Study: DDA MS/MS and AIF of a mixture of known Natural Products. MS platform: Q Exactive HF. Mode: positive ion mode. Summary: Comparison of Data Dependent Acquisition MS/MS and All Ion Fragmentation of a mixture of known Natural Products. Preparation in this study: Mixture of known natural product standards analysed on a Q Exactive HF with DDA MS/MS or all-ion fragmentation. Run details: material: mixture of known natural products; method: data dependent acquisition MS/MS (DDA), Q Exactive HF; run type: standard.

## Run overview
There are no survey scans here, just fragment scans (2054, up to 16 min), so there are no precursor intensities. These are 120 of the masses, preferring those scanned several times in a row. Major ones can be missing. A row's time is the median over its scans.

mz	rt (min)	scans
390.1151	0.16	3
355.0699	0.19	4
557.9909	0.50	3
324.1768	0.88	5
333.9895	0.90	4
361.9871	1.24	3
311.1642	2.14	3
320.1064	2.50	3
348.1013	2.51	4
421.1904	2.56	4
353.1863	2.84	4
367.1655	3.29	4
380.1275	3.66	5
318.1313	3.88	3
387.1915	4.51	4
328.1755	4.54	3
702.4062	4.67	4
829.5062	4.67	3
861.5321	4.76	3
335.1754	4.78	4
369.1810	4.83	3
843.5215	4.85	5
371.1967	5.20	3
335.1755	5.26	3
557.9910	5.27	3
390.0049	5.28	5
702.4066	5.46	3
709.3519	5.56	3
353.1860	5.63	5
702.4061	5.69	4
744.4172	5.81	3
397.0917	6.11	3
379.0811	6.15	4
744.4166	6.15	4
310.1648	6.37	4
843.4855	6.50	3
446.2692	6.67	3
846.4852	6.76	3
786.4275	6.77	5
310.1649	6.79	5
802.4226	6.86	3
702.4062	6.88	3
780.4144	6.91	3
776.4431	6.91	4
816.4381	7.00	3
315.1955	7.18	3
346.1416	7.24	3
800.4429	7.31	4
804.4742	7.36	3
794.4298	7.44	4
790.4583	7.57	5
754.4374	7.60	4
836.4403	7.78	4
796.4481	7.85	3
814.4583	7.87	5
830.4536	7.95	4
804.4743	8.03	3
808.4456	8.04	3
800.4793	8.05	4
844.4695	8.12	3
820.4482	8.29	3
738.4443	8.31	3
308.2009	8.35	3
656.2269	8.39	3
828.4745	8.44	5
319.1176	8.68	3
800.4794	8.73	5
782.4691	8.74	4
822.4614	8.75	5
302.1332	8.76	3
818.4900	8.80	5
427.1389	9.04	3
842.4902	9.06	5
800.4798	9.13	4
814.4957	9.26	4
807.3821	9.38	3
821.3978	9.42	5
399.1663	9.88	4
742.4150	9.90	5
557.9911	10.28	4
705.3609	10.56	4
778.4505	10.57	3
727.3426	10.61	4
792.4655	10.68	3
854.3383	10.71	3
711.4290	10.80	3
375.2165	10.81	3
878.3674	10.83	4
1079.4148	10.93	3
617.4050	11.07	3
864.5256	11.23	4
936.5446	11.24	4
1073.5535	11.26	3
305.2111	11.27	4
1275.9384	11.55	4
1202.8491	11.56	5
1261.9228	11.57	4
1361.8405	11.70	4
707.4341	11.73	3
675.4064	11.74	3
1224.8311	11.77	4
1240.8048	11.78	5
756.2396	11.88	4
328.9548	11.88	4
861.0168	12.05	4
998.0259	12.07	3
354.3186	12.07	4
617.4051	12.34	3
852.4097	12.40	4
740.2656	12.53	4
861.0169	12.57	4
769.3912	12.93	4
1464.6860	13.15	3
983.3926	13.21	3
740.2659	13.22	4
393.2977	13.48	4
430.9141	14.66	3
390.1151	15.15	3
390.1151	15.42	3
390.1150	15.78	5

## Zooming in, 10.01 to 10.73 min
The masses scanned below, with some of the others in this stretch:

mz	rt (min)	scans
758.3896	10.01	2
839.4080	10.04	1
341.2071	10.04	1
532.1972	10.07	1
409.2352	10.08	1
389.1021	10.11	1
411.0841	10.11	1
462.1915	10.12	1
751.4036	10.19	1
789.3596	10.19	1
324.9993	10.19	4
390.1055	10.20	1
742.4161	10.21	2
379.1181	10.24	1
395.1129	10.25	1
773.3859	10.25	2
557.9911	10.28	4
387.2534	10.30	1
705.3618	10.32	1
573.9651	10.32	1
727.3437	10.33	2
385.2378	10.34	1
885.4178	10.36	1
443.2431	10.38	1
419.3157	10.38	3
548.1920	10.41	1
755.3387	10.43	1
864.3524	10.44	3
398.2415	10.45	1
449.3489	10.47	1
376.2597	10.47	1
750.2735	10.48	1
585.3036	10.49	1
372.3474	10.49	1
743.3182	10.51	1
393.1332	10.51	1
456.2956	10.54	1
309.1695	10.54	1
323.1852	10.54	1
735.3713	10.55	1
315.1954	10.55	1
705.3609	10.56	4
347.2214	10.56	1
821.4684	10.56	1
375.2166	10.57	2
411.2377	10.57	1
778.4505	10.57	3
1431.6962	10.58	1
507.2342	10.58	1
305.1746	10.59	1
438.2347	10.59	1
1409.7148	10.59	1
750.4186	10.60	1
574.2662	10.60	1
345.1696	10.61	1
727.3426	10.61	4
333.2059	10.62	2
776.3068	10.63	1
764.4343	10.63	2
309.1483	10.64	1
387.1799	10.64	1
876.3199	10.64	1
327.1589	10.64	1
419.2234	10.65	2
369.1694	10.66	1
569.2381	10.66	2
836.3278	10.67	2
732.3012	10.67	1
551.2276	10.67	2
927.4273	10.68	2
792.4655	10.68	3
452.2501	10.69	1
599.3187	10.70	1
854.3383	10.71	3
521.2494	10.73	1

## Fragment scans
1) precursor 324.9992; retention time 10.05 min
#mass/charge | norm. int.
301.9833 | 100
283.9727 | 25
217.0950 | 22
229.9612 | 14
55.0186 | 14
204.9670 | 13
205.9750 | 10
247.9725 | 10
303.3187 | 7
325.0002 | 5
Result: Reads as inorganic or metal-containing ion.

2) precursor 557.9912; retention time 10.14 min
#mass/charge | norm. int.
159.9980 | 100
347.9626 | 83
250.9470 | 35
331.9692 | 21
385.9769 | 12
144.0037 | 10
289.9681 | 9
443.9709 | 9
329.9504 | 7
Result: Reads as inorganic or metal-containing ion.

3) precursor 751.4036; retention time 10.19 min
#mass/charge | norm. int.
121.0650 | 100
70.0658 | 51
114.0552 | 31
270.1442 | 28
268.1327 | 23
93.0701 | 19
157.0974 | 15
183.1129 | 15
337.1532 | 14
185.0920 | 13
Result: Fragments with one fitting formula: 157.0974 C7H13N2O2+, 121.0650 C8H9O+, 114.0552 C5H8NO2+, 93.0701 C7H9+.

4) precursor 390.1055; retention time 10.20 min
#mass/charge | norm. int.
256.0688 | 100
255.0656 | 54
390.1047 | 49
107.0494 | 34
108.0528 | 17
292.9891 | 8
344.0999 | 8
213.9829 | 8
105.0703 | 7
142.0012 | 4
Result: Fragments with one fitting formula: 107.0494 C7H7O+, 105.0703 C8H9+.

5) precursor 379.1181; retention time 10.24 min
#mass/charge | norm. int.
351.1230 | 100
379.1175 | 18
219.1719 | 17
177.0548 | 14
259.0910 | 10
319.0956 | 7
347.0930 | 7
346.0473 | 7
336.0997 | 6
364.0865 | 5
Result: Tentative composition C22H19O6+.
Peak assignments: 379.1175 C22H19O6+ (precursor); 351.1230 C21H19O5+ loss of CO; 177.0548 C10H9O3+

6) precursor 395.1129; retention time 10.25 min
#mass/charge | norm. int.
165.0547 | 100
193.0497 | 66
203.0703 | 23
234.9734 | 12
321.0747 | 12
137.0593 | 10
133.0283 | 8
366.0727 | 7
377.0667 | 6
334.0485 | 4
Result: Tentative composition C22H19O7+.
Peak assignments: 203.0703 C12H11O3+; 193.0497 C10H9O4+; 165.0547 C9H9O3+; 137.0593 C8H9O2+; 133.0283 C8H5O2+

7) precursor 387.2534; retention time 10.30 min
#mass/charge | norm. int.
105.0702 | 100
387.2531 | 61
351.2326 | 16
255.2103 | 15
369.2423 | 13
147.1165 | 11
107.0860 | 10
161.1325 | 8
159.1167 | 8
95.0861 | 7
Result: Composition C24H35O4+; not identified further.
Chance of each structure for C24H34O4 [M+H]+: Bufalin, CC12CCC(O)CC1CCC1C2CCC2(C)C(c3ccc(=O)oc3)CCC12O: 0.27; CC1C=C(CCCCCCC#CCCCCCCC2=CC(C)OC2=O)C(=O)O1: 0.04; not listed: 0.69
Peak assignments: 387.2531 C24H35O4+ (precursor); 369.2423 C24H33O3+ loss of H2O; 351.2326 C24H31O2+ loss of 2 H2O; 255.2103 C19H27+; 161.1325 C12H17+; 159.1167 C12H15+; 147.1165 C11H15+; 107.0860 C8H11+; 105.0702 C8H9+; 95.0861 C7H11+

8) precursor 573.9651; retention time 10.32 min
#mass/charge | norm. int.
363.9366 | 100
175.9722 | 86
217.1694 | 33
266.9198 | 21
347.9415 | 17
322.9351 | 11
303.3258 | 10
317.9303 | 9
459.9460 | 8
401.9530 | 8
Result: Reads as inorganic or metal-containing ion.

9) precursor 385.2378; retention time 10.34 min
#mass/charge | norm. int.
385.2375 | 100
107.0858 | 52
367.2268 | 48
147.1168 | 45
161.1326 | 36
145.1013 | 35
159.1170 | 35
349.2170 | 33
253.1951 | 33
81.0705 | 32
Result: C24H33O4+; most likely C24H32O4 as [M+H]+. No structure assigned. Likely class: Steroids and steroid derivatives.
Chance of each structure: Resibufogenin, CC12CCC(O)CC1CCC1C2CCC2(C)C(c3ccc(=O)oc3)CC3OC312 as [M+H]+: 0.28; CC12CCC(O)CC1CCC1C2CCC2(C)C(C34C=CC(=O)OC3O4)CCC12O as [M+H-H2O]+: 0.06; CC12CCC(O)CC1CCC1C2CCC2(C)C(O)(c3ccc(=O)oc3)CCC12O as [M+H-H2O]+: 0.06; CC1CC2C(CCC3CC(O)CCC32C)C23OC2CC(c2ccc(=O)oc2)C13 as [M+H]+: 0.04; not listed: 0.56
Peak assignments: 385.2375 C24H33O4+ (precursor); 367.2268 C24H31O3+ loss of H2O; 349.2170 C24H29O2+ loss of 2 H2O; 253.1951 C19H25+; 161.1326 C12H17+; 159.1170 C12H15+; 147.1168 C11H15+; 145.1013 C11H13+; 107.0858 C8H11+; 81.0705 C6H9+

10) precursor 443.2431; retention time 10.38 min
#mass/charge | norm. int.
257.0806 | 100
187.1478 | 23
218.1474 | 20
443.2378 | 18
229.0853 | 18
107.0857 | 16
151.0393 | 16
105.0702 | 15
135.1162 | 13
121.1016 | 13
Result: Cinobufagin, CC(=O)OC1C(c2ccc(=O)oc2)C2(C)CCC3C(CCC4CC(O)CCC43C)C23OC13 or a close isomer (C26H34O6, [M+H]+).
Chance of each structure for C26H34O6 [M+H]+: Cinobufagin, CC(=O)OC1C(c2ccc(=O)oc2)C2(C)CCC3C(CCC4CC(O)CCC43C)C23OC13: 0.46; CC(=O)OC1CCC2(C)C(CCC3C2CCC2(C)C(c4ccc(=O)oc4)C(O)C4OC342)C1: 0.22; CC(=O)OC1C(c2ccoc(=O)c2)C2(C)CCC3C(CCC4CC(O)CCC43C)C23OC13: 0.07; CC(=O)OC1CCC2(C)C(CCC3C2CCC2(C)C(c4ccc(=O)oc4)CC(=O)C32O)C1: 0.07; CC(=O)OC1CCC2(C)C3CCC4(C)C(c5ccc(=O)oc5)CC5OC54C3CCC2(O)C1: 0.06; not listed: 0.12
Peak assignments: 257.0806 C15H13O4+; 229.0853 C14H13O3+; 187.1478 C14H19+; 151.0393 C8H7O3+; 135.1162 C10H15+; 121.1016 C9H13+; 107.0857 C8H11+; 105.0702 C8H9+

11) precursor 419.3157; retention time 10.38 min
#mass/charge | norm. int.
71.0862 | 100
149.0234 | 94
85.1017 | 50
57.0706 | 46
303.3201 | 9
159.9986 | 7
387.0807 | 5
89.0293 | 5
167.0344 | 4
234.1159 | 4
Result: C26H43O4+; most likely C26H42O4 as [M+H]+. No structure assigned.
Peak assignments: 167.0344 C8H7O4+; 149.0234 C8H5O3+; 85.1017 C6H13+; 71.0862 C5H11+; 57.0706 C4H9+

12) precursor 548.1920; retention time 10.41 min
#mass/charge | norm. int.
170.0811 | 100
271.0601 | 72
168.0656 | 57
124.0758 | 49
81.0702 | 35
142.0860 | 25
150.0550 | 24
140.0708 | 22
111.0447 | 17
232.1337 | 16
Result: Candidate ion formulas, none certain: C30H30NO9+ 0.64. Top candidate: [M+H]+ of C30H29NO9. If C30H30NO9+: peaks explained: 271.0601 C15H11O5+, 232.1337 C14H18NO2+, 170.0811 C8H12NO3+, 168.0656 C8H10NO3+, 150.0550 C8H8NO2+, 142.0860 C7H12NO2+, 140.0708 C7H10NO2+, 124.0758 C7H10NO+, 111.0447 C6H7O2+, 81.0702 C6H9+.

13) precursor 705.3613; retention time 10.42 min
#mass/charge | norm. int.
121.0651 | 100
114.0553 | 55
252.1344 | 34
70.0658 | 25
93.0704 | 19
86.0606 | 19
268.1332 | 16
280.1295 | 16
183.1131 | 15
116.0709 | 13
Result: [M+H]+ of C37H48N6O8; a weak lead is Antibiotic A-54556B, CC=CC=CC=CC(=O)NC(Cc1ccccc1)C(=O)NC1COC(=O)C2CCCN2C(=O)C(C)NC(=O)C(C)N(C)C(=O)C2CCCN2C1=O or something close to it.
Peak assignments: 280.1295 C13H18N3O4+; 268.1332 C17H18NO2+; 252.1344 C12H18N3O3+; 183.1131 C9H15N2O2+; 121.0651 C8H9O+; 116.0709 C5H10NO2+; 114.0553 C5H8NO2+; 93.0704 C7H9+; 86.0606 C4H8NO+; 70.0658 C4H8N+

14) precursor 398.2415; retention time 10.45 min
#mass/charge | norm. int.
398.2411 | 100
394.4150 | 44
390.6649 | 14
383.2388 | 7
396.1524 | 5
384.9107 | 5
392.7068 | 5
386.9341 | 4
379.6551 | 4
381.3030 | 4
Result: Composition C21H33N3NaO3+; not identified further. Another ion of the same compound would help confirm this.

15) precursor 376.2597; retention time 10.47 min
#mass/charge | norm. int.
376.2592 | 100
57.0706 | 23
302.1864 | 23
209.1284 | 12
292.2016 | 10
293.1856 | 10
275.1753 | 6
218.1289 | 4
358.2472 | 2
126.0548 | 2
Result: [M+H]+ of C21H33N3O3, probably CC(C)(C)C(=O)Nc1cc(NC(=O)C(C)(C)C)cc(NC(=O)C(C)(C)C)c1. Likely class: Benzene and substituted derivatives.
Chance of each structure for C21H33N3O3 [M+H]+: CC(C)(C)C(=O)Nc1cc(NC(=O)C(C)(C)C)cc(NC(=O)C(C)(C)C)c1: 0.75; not listed: 0.25
Peak assignments: 376.2592 C21H34N3O3+ (precursor); 302.1864 C17H24N3O2+ loss of C4H10O; 293.1856 C16H25N2O3+ loss of C5H9N; 292.2016 C16H26N3O2+ loss of C5H8O; 275.1753 C16H23N2O2+; 218.1289 C12H16N3O+; 209.1284 C11H17N2O2+; 126.0548 C6H8NO2+; 57.0706 C4H9+

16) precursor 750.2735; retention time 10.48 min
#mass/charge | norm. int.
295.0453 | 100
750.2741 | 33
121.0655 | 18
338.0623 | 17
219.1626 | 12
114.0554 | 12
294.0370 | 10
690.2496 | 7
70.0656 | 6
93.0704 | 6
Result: Fragments with one fitting formula: 114.0554 C5H8NO2+, 93.0704 C7H9+, 70.0656 C4H8N+.

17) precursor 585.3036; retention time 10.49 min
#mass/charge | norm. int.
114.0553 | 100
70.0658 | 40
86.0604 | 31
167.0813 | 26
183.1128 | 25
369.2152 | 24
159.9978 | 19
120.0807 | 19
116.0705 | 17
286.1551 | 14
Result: Fragments with one fitting formula: 167.0813 C8H11N2O2+, 120.0807 C8H10N+, 116.0705 C5H10NO2+, 114.0553 C5H8NO2+, 86.0604 C4H8NO+.

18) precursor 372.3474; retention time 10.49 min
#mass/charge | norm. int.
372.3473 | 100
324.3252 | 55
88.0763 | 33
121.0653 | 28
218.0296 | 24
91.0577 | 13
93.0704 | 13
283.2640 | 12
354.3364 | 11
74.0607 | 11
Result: Composition C22H46NO3+; not identified further.
Peak assignments: 372.3473 C22H46NO3+ (precursor); 354.3364 C22H44NO2+ loss of H2O; 283.2640 C18H35O2+ loss of C4H11NO; 121.0653 C8H9O+; 93.0704 C7H9+; 88.0763 C4H10NO+; 74.0607 C3H8NO+

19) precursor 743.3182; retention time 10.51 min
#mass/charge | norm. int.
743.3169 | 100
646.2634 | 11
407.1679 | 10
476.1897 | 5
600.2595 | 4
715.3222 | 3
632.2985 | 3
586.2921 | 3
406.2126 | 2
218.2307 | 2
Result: Elutes with scan 13, and together they fit one molecule, C37H48N6O8, as [M+H]+ there and [M+K]+ here. Without that clue: Candidate ion formulas, none certain: C42H51N2O6S2+ 0.15.

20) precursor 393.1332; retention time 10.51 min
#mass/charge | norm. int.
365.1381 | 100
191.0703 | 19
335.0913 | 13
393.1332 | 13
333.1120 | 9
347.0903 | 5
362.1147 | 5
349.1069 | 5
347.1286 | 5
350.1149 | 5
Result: Neutral formula C23H22O7 ([M+H-H2O]+); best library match Tephrosin, SMILES COc1cc2c(cc1OC)C1(O)C(=O)c3ccc4c(c3OC1CO2)C=CC(C)(C)O4. The isomer [IIN-based: Match] (C=C(C)C1Cc2c(ccc3c2OC2COc4cc(OC)c(OC)cc4C2(O)C3=O)O1) fits about as well.
Peak assignments: 393.1332 C23H21O6+ (precursor); 365.1381 C22H21O5+ loss of CO; 349.1069 C21H17O5+ loss of C2H4O; 347.1286 C22H19O4+ loss of CH2O2; 335.0913 C20H15O5+ loss of C3H6O; 333.1120 C21H17O4+ loss of C2H4O2; 191.0703 C11H11O3+

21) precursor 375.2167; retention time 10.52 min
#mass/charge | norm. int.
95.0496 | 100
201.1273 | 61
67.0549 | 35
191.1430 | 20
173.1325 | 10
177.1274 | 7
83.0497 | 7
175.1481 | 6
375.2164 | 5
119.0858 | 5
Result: Composition C22H31O5+; not identified further. Likely class: Prenol lipids.
Peak assignments: 375.2164 C22H31O5+ (precursor); 201.1273 C14H17O+; 191.1430 C13H19O+; 177.1274 C12H17O+; 175.1481 C13H19+; 173.1325 C13H17+; 119.0858 C9H11+; 95.0496 C6H7O+; 83.0497 C5H7O+; 67.0549 C5H7+

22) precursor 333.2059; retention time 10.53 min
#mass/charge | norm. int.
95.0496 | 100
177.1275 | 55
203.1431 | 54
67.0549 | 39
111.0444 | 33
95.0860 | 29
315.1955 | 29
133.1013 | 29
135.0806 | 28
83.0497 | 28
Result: Composition C20H29O4+; not identified further.
Peak assignments: 315.1955 C20H27O3+ loss of H2O; 203.1431 C14H19O+; 177.1275 C12H17O+; 135.0806 C9H11O+; 133.1013 C10H13+; 111.0444 C6H7O2+; 95.0860 C7H11+; 95.0496 C6H7O+; 83.0497 C5H7O+; 67.0549 C5H7+

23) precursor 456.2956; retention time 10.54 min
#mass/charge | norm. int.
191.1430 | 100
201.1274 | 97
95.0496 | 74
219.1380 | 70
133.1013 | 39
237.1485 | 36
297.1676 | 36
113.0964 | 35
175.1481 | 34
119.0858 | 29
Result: [M+NH4]+ of C24H38O7; a weak lead is C=CC1(C)CC(=O)C2(O)C(C)(O1)C(OC(=O)CCC)C(O)C1C(C)(C)CCC(O)C12C or something close to it. Likely class: Prenol lipids.
Peak assignments: 237.1485 C14H21O3+; 219.1380 C14H19O2+; 201.1274 C14H17O+; 191.1430 C13H19O+; 175.1481 C13H19+; 133.1013 C10H13+; 119.0858 C9H11+; 113.0964 C7H13O+; 95.0496 C6H7O+

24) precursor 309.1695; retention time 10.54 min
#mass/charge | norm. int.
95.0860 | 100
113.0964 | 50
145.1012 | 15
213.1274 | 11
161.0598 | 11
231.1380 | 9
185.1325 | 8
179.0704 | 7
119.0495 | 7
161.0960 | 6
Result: C17H25O5+; most likely C17H24O5 as [M+H]+. No structure assigned.
Peak assignments: 231.1380 C15H19O2+ loss of C2H6O3; 213.1274 C15H17O+; 185.1325 C14H17+; 179.0704 C10H11O3+; 161.0960 C11H13O+; 161.0598 C10H9O2+; 145.1012 C11H13+; 119.0495 C8H7O+; 113.0964 C7H13O+; 95.0860 C7H11+

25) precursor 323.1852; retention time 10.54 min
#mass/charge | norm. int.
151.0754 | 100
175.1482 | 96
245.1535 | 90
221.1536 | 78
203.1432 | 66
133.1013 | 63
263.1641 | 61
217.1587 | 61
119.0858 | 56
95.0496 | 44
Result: C18H27O5+; most likely C18H26O5 as [M+H]+. No structure assigned.
Chance of each structure for C18H26O5 [M+H]+: CC(=O)OC1C=C(C)C2(COC(=O)O2)C2(C)CCCC(C)(C)C12: 0.09; CC(=O)OC1C(=O)C2C(C)(C)CCCC2(C)C2CC(=O)OC12C (in silico): 0.08; not listed: 0.83
Peak assignments: 263.1641 C16H23O3+ loss of C2H4O2; 245.1535 C16H21O2+ loss of C2H6O3; 221.1536 C14H21O2+; 217.1587 C15H21O+; 203.1432 C14H19O+; 175.1482 C13H19+; 151.0754 C9H11O2+; 133.1013 C10H13+; 119.0858 C9H11+; 95.0496 C6H7O+

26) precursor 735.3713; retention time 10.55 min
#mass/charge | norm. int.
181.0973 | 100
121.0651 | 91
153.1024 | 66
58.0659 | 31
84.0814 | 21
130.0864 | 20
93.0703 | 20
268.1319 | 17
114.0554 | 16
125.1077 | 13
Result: C38H51N6O9+; most likely C38H50N6O9 as [M+H]+. No structure assigned.
Peak assignments: 268.1319 C15H16N4O+•; 181.0973 C9H13N2O2+; 153.1024 C8H13N2O+; 130.0864 C6H12NO2+; 125.1077 C7H13N2+; 121.0651 C8H9O+; 114.0554 C5H8NO2+; 93.0703 C7H9+; 84.0814 C5H10N+; 58.0659 C3H8N+

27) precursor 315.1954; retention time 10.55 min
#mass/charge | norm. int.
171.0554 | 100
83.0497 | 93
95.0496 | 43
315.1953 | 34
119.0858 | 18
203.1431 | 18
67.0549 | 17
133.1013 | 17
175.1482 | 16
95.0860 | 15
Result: Composition C20H27O3+; not identified further.
Peak assignments: 315.1953 C20H27O3+ (precursor); 203.1431 C14H19O+; 175.1482 C13H19+; 133.1013 C10H13+; 119.0858 C9H11+; 95.0860 C7H11+; 95.0496 C6H7O+; 83.0497 C5H7O+; 67.0549 C5H7+

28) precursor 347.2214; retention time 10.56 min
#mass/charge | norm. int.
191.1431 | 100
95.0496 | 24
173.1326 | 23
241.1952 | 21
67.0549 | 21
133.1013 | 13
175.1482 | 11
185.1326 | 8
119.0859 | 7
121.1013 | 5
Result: Composition C21H31O4+; not identified further.
Peak assignments: 241.1952 C18H25+; 191.1431 C13H19O+; 185.1326 C14H17+; 175.1482 C13H19+; 173.1326 C13H17+; 133.1013 C10H13+; 121.1013 C9H13+; 119.0859 C9H11+; 95.0496 C6H7O+; 67.0549 C5H7+

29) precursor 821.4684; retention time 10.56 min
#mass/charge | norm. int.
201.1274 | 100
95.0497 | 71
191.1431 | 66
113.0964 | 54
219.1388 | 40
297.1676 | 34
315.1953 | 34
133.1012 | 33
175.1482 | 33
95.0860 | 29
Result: Composition C44H69O14+; not identified further.
Peak assignments: 315.1953 C20H27O3+; 219.1388 C14H19O2+; 201.1274 C14H17O+; 191.1431 C13H19O+; 175.1482 C13H19+; 133.1012 C10H13+; 113.0964 C7H13O+; 95.0860 C7H11+; 95.0497 C6H7O+

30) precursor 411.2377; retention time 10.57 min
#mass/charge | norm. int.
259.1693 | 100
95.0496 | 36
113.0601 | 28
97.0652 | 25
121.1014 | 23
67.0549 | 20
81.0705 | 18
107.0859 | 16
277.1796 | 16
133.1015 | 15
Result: C22H35O7+; most likely C22H34O7 as [M+H]+. No structure assigned.
Chance of each structure for C22H34O7 [M+H]+: Forskolin, C=CC1(C)CC(=O)C2(O)C(C)(O1)C(OC(C)=O)C(O)C1C(C)(C)CCC(O)C12C: 0.14; C=CC1(C)CC(=O)C2(O)C(O1)C(OC(=O)CC)C(O)C1C(C)(C)CCC(O)C12C: 0.11; Isoforskolin, C=CC1(C)CC(=O)C2(O)C(C)(O1)C(O)C(OC(C)=O)C1C(C)(C)CCC(O)C12C: 0.10; C=CC1(C)CC(=O)C2(O)C3(C)C(O)CCC(C)(C)C3C(O)C(O)(C(C)=O)C2(C)O1: 0.08; C=CC1(C)CC(=O)C2(O)C(C)(CC(O)C3C(C)(C)CCC(O)(OC(C)=O)C32C)O1: 0.04; not listed: 0.53
Peak assignments: 277.1796 C17H25O3+; 259.1693 C17H23O2+; 133.1015 C10H13+; 121.1014 C9H13+; 113.0601 C6H9O2+; 107.0859 C8H11+; 97.0652 C6H9O+; 95.0496 C6H7O+; 81.0705 C6H9+; 67.0549 C5H7+

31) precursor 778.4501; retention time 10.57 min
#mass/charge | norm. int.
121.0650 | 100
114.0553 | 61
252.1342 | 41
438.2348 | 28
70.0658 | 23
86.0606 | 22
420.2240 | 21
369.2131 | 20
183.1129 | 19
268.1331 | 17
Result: Fragments with one fitting formula: 121.0650 C8H9O+, 114.0553 C5H8NO2+, 86.0606 C4H8NO+.

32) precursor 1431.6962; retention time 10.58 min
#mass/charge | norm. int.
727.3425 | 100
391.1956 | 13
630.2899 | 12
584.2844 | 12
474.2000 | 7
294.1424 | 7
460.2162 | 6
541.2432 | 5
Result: Elutes with scan 13, and the two masses fit one molecule, C37H48N6O8, as [M+H]+ there and [2M+Na]+ here. That would make the ion C74H96N12NaO16+.

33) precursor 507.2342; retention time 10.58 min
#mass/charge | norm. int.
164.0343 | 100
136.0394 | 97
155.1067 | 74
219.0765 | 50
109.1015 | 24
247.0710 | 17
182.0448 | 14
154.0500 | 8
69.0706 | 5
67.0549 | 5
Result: Composition C25H35N2O9+; not identified further.
Peak assignments: 247.0710 C12H11N2O4+; 219.0765 C11H11N2O3+; 182.0448 C8H8NO4+; 164.0343 C8H6NO3+; 155.1067 C9H15O2+; 154.0500 C7H8NO3+; 136.0394 C7H6NO2+; 109.1015 C8H13+; 69.0706 C5H9+; 67.0549 C5H7+

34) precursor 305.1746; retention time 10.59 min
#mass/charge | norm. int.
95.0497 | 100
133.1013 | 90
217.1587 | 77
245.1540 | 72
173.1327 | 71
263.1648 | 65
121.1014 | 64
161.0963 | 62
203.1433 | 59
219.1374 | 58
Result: Tentative composition C18H25O4+.
Peak assignments: 263.1648 C16H23O3+ loss of C2H2O; 245.1540 C16H21O2+ loss of C2H4O2; 219.1374 C14H19O2+ loss of C4H6O2; 217.1587 C15H21O+ loss of C3H4O3; 203.1433 C14H19O+; 173.1327 C13H17+; 161.0963 C11H13O+; 133.1013 C10H13+; 121.1014 C9H13+; 95.0497 C6H7O+

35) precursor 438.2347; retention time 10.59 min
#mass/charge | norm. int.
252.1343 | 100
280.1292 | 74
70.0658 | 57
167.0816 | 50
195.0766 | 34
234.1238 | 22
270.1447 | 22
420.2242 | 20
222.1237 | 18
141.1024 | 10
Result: C20H32N5O6+; most likely C20H31N5O6 as [M+H]+. No structure assigned.
Chance of each structure for C20H31N5O6 [M+H]+: CC1NC(=O)C(C)N(C)C(=O)C2CCCN2C(=O)C(N)COC(=O)C2CCCN2C1=O: 0.23; not listed: 0.77
Peak assignments: 420.2242 C20H30N5O5+ loss of H2O; 280.1292 C13H18N3O4+; 270.1447 C12H20N3O4+; 252.1343 C12H18N3O3+; 234.1238 C12H16N3O2+; 222.1237 C11H16N3O2+; 195.0766 C9H11N2O3+; 167.0816 C8H11N2O2+; 141.1024 C7H13N2O+; 70.0658 C4H8N+

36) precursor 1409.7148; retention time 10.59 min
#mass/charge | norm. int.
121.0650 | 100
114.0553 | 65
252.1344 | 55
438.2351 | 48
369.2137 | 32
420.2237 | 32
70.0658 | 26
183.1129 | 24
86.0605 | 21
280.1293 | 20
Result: Elutes with scan 13, and together they fit one molecule, C37H48N6O8, as [M+H]+ there and [2M+H]+ here. [2M+H]+ of C37H48N6O8; a weak lead is Antibiotic A-54556B, CC=CC=CC=CC(=O)NC(Cc1ccccc1)C(=O)NC1COC(=O)C2CCCN2C(=O)C(C)NC(=O)C(C)N(C)C(=O)C2CCCN2C1=O or something close to it. Another ion of the same compound would help confirm this.
Peak assignments: 369.2137 C17H29N4O5+; 280.1293 C13H18N3O4+; 252.1344 C12H18N3O3+; 183.1129 C9H15N2O2+; 121.0650 C8H9O+; 114.0553 C5H8NO2+; 86.0605 C4H8NO+; 70.0658 C4H8N+

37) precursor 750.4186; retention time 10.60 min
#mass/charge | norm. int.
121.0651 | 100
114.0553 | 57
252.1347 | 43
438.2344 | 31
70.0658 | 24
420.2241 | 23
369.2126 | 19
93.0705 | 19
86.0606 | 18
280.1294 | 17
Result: Tentative composition C39H56N7O8+.
Peak assignments: 438.2344 C20H32N5O6+; 420.2241 C20H30N5O5+; 280.1294 C13H18N3O4+; 252.1347 C12H18N3O3+; 121.0651 C8H9O+; 114.0553 C5H8NO2+; 93.0705 C7H9+; 86.0606 C4H8NO+; 70.0658 C4H8N+

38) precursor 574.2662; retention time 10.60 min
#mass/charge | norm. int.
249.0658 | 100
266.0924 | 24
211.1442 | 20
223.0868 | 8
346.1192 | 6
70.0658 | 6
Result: Tentative composition C31H36N5O6+.
Peak assignments: 346.1192 C20H16N3O3+; 266.0924 C15H12N3O2+; 249.0658 C15H9N2O2+; 223.0868 C14H11N2O+; 211.1442 C11H19N2O2+; 70.0658 C4H8N+

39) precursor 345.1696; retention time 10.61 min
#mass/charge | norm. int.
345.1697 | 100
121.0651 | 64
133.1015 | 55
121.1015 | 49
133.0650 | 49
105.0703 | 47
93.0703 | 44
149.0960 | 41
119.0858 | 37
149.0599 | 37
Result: Composition C20H25O5+; not identified further.
Peak assignments: 345.1697 C20H25O5+ (precursor); 149.0960 C10H13O+; 149.0599 C9H9O2+; 133.1015 C10H13+; 133.0650 C9H9O+; 121.1015 C9H13+; 121.0651 C8H9O+; 119.0858 C9H11+; 105.0703 C8H9+; 93.0703 C7H9+

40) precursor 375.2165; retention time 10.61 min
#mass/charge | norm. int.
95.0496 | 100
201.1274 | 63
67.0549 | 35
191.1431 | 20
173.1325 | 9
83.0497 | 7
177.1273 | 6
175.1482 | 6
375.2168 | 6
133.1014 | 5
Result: Elutes with scan 30, and together they fit one molecule, C22H34O7, as [M+H]+ there and [M+H-2H2O]+ here. So this ion is probably C22H31O5+.
Peak assignments: 375.2168 C22H31O5+ (precursor); 201.1274 C14H17O+; 191.1431 C13H19O+; 177.1273 C12H17O+; 175.1482 C13H19+; 173.1325 C13H17+; 133.1014 C10H13+; 95.0496 C6H7O+; 83.0497 C5H7O+; 67.0549 C5H7+

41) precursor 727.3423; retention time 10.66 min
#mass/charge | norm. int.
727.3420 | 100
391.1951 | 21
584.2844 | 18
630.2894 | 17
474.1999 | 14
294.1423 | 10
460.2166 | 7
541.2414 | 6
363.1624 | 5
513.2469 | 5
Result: This mass peaks at the same time as that of scan 13, and the two masses fit one molecule, C37H48N6O8, as [M+H]+ there and [M+Na]+ here. [M+Na]+ of C37H48N6O8; a weak lead is Antibiotic A-54556B, CC=CC=CC=CC(=O)NC(Cc1ccccc1)C(=O)NC1COC(=O)C2CCCN2C(=O)C(C)NC(=O)C(C)N(C)C(=O)C2CCCN2C1=O or something close to it.
Peak assignments: 727.3420 C37H48N6NaO8+ (precursor); 630.2894 C32H41N5NaO7+ loss of C5H7NO; 584.2844 C31H39N5NaO5+; 460.2166 C20H31N5NaO6+; 363.1624 C12H23N6O7+; 294.1423 C12H21N3NaO4+

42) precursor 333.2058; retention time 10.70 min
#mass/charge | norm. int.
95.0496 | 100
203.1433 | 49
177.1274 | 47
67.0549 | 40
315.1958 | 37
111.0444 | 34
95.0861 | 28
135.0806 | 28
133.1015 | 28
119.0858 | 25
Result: Composition C20H29O4+; not identified further.
Peak assignments: 315.1958 C20H27O3+ loss of H2O; 203.1433 C14H19O+; 177.1274 C12H17O+; 135.0806 C9H11O+; 133.1015 C10H13+; 119.0858 C9H11+; 111.0444 C6H7O2+; 95.0861 C7H11+; 95.0496 C6H7O+; 67.0549 C5H7+

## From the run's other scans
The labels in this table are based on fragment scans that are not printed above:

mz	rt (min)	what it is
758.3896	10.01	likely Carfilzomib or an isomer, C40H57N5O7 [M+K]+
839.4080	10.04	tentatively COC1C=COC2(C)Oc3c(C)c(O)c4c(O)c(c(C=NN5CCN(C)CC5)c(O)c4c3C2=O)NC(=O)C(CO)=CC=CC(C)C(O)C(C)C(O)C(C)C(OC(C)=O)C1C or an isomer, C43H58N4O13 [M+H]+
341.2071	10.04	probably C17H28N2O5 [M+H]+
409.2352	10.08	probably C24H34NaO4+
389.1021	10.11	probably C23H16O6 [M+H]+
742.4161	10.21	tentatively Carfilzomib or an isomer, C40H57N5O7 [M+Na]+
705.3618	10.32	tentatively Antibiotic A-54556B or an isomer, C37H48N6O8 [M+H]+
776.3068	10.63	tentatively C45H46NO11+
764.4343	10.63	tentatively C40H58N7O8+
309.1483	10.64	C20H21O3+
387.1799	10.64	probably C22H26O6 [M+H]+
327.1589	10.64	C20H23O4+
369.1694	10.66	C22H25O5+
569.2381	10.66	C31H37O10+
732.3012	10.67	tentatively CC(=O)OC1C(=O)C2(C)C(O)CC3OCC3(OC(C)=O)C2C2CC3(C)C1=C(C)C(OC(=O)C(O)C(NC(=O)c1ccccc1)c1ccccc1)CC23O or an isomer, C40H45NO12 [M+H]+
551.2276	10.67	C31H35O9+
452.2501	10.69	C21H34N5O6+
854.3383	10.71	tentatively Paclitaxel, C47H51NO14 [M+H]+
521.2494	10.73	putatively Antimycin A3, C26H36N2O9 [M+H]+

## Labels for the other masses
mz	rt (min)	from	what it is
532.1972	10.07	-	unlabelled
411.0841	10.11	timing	probably [M+Na]+ of the molecule that gives 389.1021 (C23H16O6)
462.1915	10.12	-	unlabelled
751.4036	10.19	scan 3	unlabelled
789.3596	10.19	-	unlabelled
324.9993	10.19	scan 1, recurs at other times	probably an inorganic or metal-containing ion (perhaps background, or a peak's tail)
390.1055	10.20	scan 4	unlabelled
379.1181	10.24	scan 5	tentatively C22H19O6+
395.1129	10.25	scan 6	tentatively C22H19O7+
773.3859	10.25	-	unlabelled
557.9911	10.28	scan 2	probably an inorganic or metal-containing ion
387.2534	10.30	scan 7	C24H35O4+
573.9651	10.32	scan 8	probably an inorganic or metal-containing ion
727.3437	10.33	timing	probably [M+Na]+ of the molecule that gives 705.3618 (tentatively Antibiotic A-54556B or an isomer)
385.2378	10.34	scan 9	probably C24H32O4 [M+H]+
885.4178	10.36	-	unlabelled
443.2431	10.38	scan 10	Cinobufagin or an isomer, C26H34O6 [M+H]+
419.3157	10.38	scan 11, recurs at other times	probably C26H42O4 [M+H]+ (perhaps background, or a peak's tail)
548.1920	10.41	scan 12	unlabelled
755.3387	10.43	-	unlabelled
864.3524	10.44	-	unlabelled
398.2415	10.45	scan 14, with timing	probably [M+Na]+ of the molecule that gives 376.2597 (C21H33N3O3), usually a lab contaminant
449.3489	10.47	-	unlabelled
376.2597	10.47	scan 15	likely CC(C)(C)C(=O)Nc1cc(NC(=O)C(C)(C)C)cc(NC(=O)C(C)(C)C)c1, C21H33N3O3 [M+H]+, usually a lab contaminant
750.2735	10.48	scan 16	unlabelled
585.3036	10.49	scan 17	unlabelled
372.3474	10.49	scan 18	C22H46NO3+
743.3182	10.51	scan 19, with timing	probably [M+K]+ of the molecule that gives 705.3609 (tentatively Antibiotic A-54556B or an isomer)
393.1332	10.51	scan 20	putatively Tephrosin or an isomer, C23H22O7 [M+H-H2O]+
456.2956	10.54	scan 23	tentatively C=CC1(C)CC(=O)C2(O)C(C)(O1)C(OC(=O)CCC)C(O)C1C(C)(C)CCC(O)C12C or an isomer, C24H38O7 [M+NH4]+
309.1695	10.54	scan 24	probably C17H24O5 [M+H]+
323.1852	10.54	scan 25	probably C18H26O5 [M+H]+
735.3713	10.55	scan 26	probably C38H50N6O9 [M+H]+
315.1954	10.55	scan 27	C20H27O3+
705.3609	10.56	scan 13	tentatively Antibiotic A-54556B or an isomer, C37H48N6O8 [M+H]+
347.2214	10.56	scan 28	C21H31O4+
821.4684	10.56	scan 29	C44H69O14+
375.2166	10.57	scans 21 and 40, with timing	probably [M+H-2H2O]+ of the molecule that gives 411.2377 (C22H34O7)
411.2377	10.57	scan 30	probably C22H34O7 [M+H]+
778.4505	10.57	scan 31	unlabelled
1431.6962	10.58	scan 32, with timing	probably [2M+Na]+ of the molecule that gives 705.3609 (tentatively Antibiotic A-54556B or an isomer)
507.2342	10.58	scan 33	C25H35N2O9+
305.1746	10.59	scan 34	tentatively C18H25O4+
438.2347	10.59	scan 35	probably C20H31N5O6 [M+H]+
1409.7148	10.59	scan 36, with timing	probably [2M+H]+ of the molecule that gives 705.3609 (tentatively Antibiotic A-54556B or an isomer)
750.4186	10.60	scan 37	tentatively C39H56N7O8+
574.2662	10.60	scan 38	tentatively C31H36N5O6+
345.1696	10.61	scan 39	C20H25O5+
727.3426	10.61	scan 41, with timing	probably [M+Na]+ of the molecule that gives 705.3609 (tentatively Antibiotic A-54556B or an isomer)
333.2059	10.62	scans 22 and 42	C20H29O4+
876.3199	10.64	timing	probably [M+Na]+ of the molecule that gives 854.3383 (tentatively Paclitaxel)
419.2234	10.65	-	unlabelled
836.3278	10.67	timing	probably [M+H-H2O]+ of the molecule that gives 854.3383 (tentatively Paclitaxel)
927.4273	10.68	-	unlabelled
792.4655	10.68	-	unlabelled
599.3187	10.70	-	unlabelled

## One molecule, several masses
- At 10.11 min, 2 masses probably come from one molecule, C23H16O6: 389.1021 [M+H]+ and 411.0841 [M+Na]+.
- At 10.32 min, 2 masses probably come from one molecule, tentatively Antibiotic A-54556B or an isomer (C37H48N6O8): 705.3618 [M+H]+ and 727.3437 [M+Na]+.
- At 10.47 min, 2 masses probably come from one molecule, likely CC(C)(C)C(=O)Nc1cc(NC(=O)C(C)(C)C)cc(NC(=O)C(C)(C)C)c1 (C21H33N3O3), usually a lab contaminant: 376.2597 [M+H]+ and 398.2415 [M+Na]+.
- At 10.56 min, 5 masses probably come from one molecule, tentatively Antibiotic A-54556B or an isomer (C37H48N6O8): 705.3609 [M+H]+, 727.3426 [M+Na]+, 743.3182 [M+K]+, 1409.7148 [2M+H]+ and 1431.6962 [2M+Na]+.
- At 10.57 min, 2 masses probably come from one molecule, C22H34O7: 411.2377 [M+H]+ and 375.2166 [M+H-2H2O]+.
- At 10.71 min, 3 masses probably come from one molecule, tentatively Paclitaxel (C47H51NO14): 854.3383 [M+H]+, 876.3199 [M+Na]+ and 836.3278 [M+H-H2O]+.